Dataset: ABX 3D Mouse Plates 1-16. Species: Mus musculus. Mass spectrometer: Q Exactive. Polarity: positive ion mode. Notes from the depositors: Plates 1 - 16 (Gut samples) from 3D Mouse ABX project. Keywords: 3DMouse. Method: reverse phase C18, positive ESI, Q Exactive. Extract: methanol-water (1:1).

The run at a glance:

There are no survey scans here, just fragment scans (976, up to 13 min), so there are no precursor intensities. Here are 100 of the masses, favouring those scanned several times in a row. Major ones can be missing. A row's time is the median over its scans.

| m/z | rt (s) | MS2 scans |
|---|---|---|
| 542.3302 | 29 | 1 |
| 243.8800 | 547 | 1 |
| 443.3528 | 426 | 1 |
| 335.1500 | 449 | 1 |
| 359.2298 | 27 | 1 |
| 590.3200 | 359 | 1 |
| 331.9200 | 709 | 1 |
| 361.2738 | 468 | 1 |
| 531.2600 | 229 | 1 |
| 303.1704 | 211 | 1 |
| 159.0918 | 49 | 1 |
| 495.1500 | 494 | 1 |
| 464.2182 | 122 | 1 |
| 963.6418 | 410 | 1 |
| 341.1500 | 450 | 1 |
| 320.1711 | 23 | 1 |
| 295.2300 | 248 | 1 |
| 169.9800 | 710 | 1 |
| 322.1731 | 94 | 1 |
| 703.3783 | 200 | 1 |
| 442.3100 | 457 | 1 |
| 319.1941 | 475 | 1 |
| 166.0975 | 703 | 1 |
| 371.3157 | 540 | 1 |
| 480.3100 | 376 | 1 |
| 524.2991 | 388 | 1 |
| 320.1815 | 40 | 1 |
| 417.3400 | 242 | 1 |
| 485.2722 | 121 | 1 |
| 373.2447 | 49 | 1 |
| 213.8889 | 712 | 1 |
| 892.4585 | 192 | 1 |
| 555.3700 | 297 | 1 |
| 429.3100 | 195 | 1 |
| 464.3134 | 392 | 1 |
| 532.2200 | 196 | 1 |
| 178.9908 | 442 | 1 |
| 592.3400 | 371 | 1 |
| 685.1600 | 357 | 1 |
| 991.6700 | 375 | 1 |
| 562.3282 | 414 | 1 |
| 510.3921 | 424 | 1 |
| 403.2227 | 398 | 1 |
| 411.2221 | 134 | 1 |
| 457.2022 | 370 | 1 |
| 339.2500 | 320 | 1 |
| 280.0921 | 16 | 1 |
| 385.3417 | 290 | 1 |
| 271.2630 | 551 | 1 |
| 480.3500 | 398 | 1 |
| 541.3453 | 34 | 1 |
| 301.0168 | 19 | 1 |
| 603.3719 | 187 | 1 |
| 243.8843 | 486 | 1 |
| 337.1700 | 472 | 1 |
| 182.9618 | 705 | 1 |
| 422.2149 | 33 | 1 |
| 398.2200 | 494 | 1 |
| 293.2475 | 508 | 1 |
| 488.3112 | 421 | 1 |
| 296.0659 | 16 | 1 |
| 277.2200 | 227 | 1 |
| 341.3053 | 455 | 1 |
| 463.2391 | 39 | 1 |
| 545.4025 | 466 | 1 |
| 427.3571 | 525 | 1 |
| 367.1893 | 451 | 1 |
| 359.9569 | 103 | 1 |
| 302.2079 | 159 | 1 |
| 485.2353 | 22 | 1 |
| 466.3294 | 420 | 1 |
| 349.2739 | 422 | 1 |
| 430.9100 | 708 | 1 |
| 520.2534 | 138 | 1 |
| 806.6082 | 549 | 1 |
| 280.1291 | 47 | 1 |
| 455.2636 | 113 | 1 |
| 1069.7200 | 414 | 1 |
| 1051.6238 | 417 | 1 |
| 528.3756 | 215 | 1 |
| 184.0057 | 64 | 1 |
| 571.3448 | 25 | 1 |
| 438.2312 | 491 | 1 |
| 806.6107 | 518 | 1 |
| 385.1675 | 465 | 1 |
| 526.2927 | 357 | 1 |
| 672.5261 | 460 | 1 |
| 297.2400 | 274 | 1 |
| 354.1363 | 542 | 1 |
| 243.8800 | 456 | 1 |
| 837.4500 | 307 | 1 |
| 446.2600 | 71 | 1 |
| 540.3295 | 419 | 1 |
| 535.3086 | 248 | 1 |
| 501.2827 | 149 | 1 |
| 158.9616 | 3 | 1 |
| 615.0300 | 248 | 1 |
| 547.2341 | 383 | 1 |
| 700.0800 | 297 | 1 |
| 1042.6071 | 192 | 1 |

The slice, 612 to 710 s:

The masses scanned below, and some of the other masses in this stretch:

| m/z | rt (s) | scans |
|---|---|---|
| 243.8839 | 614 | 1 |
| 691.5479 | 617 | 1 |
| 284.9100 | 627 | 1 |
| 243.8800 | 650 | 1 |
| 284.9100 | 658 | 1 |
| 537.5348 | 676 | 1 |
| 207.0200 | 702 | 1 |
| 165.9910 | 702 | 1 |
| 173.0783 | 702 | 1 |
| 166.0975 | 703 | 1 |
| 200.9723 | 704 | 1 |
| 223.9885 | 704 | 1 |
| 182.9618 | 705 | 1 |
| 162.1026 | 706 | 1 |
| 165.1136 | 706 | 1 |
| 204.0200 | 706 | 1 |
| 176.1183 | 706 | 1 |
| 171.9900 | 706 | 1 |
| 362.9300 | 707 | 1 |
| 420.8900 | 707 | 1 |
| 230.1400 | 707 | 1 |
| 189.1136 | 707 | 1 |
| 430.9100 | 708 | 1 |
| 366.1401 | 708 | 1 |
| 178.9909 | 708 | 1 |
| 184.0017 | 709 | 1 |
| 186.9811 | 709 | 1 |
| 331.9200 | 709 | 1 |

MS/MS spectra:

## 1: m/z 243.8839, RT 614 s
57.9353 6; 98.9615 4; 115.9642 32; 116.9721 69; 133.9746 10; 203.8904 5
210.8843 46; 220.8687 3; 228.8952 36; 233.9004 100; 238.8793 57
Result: Likely inorganic or metal-containing ion. Estimated probability 0.80.

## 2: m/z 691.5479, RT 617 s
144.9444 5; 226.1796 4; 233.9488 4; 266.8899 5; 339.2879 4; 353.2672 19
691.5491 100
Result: Tentative composition C40H76NaO7+. A better scan would help confirm this. Estimated probability 0.81.
Fragment ions:
  m/z 339.2879 C19H40NaO3+
  m/z 353.2672 C19H38NaO4+
  m/z 691.5491 precursor

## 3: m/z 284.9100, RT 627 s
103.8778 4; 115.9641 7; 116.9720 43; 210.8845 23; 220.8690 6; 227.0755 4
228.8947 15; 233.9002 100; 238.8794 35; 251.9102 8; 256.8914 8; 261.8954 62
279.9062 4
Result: Likely inorganic or metal-containing ion. Estimated probability 0.80.

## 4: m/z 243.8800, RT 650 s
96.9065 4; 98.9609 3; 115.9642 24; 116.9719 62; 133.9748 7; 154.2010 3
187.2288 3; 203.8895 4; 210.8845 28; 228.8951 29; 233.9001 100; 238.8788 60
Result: Likely inorganic or metal-containing ion. Estimated probability 0.80.

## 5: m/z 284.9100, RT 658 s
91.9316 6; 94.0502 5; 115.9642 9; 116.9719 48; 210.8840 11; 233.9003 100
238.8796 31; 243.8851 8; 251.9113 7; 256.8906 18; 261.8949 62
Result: Likely inorganic or metal-containing ion. Estimated probability 0.80.

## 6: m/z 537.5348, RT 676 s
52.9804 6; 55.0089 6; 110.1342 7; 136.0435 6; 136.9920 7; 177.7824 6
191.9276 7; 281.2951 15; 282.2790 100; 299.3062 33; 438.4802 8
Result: [M+H]+ of C34H68N2O2; a weak lead is N-[2-(hexadecanoylamino)ethyl]hexadecanamide, CCCCCCCCCCCCCCCC(=O)NCCNC(=O)CCCCCCCCCCCCCCC or something close to it. Estimated probability 0.53.
Fragment ions:
  m/z 281.2951 C18H37N2+
  m/z 282.2790 C18H36NO+
  m/z 299.3062 C18H39N2O+

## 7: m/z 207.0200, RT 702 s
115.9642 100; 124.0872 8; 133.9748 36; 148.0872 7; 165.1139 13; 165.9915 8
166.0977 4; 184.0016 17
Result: Not annotated.

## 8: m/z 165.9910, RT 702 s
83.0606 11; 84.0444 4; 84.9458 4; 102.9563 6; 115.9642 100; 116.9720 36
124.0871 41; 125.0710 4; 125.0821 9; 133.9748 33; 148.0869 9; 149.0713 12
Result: Likely inorganic or metal-containing ion. Estimated probability 0.80.

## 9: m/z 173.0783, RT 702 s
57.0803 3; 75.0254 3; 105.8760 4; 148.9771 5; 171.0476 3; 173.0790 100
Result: Likely inorganic or metal-containing ion. A better scan would help confirm this. Estimated probability 0.78.

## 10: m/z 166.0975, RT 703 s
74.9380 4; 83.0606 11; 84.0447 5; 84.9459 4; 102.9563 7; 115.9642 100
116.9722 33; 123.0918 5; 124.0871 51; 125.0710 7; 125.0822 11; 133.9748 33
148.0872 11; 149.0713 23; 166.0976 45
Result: The ion is C8H12N3O+. A better scan would help confirm this. Much of the strong signal is not assigned to this ion.

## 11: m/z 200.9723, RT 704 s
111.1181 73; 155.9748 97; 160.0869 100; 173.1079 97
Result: Likely inorganic or metal-containing ion. A better scan would help confirm this. Estimated probability 0.78.

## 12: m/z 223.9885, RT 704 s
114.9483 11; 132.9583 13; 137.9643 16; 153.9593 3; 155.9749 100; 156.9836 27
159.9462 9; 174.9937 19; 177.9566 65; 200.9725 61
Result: Likely inorganic or metal-containing ion. Estimated probability 0.80.

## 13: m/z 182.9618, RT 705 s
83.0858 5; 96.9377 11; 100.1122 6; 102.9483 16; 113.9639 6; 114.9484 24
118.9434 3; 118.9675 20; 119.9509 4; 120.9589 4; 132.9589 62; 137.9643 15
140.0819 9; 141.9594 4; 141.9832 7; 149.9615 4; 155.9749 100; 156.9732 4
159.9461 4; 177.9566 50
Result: Likely inorganic or metal-containing ion. Estimated probability 0.80.

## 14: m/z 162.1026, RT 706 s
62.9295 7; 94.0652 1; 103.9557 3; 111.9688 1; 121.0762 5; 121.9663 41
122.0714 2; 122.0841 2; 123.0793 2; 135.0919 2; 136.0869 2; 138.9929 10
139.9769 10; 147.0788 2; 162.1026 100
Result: The ion is C9H12N3+. A better scan would help confirm this.

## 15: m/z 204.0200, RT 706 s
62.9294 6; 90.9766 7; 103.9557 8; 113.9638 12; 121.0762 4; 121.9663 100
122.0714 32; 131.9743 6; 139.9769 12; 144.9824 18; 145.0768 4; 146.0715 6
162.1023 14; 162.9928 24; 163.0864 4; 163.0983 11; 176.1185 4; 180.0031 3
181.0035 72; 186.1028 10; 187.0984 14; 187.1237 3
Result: Likely metal adduct ion. Estimated probability 0.71.

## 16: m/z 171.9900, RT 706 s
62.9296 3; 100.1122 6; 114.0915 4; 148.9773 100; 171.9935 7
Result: Likely inorganic or metal-containing ion. Estimated probability 0.80.

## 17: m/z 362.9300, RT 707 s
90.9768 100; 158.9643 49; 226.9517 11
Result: Likely salt cluster ion. Estimated probability 0.97.

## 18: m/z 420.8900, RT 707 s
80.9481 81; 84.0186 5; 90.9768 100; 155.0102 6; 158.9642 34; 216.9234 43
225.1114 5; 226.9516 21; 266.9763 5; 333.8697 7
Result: Likely inorganic or metal-containing ion. Estimated probability 0.80.

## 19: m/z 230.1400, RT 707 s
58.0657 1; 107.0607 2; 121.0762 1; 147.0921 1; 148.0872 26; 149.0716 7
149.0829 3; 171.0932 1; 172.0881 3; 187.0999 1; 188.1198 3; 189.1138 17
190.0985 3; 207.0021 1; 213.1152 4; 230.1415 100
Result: The ion is C12H16N5+. Estimated probability 0.97. Class: Diazines. A better scan would help confirm this.
Fragment ions:
  m/z 58.0657 C3H8N+
  m/z 107.0607 C6H7N2+
  m/z 147.0921 C9H11N2+
  m/z 148.0872 C8H10N3+
  m/z 149.0829 C7H9N4+
  m/z 172.0881 C10H10N3+
  m/z 189.1138 C10H13N4+
  m/z 230.1415 precursor

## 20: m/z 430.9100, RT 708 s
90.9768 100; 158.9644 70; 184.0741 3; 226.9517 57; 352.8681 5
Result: Likely salt cluster ion. Estimated probability 0.80.

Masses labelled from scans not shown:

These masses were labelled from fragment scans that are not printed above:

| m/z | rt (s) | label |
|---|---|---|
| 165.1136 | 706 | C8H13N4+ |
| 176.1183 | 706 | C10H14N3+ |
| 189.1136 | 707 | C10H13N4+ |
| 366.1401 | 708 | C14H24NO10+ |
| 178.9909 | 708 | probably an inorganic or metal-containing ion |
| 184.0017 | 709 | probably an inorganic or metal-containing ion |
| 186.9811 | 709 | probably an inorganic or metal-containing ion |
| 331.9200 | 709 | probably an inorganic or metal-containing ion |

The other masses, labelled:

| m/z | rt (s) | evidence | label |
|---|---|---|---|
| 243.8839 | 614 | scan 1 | probably an inorganic or metal-containing ion |
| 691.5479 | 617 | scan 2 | tentatively C40H76NaO7+ |
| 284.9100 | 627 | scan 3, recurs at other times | probably an inorganic or metal-containing ion (perhaps background, or a peak's tail) |
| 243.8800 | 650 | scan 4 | probably an inorganic or metal-containing ion |
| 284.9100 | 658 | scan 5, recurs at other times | probably an inorganic or metal-containing ion (perhaps background, or a peak's tail) |
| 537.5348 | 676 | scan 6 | tentatively N-[2-(hexadecanoylamino)ethyl]hexadecanamide or an isomer, C34H68N2O2 [M+H]+, usually a lab contaminant |
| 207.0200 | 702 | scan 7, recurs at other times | unknown (perhaps background, or a peak's tail) |
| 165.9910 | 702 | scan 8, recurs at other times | probably an inorganic or metal-containing ion (perhaps background, or a peak's tail) |
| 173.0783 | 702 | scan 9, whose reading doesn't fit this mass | unknown |
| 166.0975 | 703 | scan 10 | probably C8H12N3O+ (the spectrum may be mixed) |
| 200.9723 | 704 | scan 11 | probably an inorganic or metal-containing ion |
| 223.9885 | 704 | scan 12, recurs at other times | probably an inorganic or metal-containing ion (perhaps background, or a peak's tail) |
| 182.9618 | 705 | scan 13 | probably an inorganic or metal-containing ion |
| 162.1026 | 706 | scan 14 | probably C9H12N3+ |
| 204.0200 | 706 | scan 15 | probably a metal adduct ion |
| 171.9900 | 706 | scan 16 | probably an inorganic or metal-containing ion |
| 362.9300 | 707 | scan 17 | probably a salt cluster ion |
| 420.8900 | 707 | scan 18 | probably an inorganic or metal-containing ion |
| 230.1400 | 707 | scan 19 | probably C12H16N5+ |
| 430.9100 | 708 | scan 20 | probably a salt cluster ion |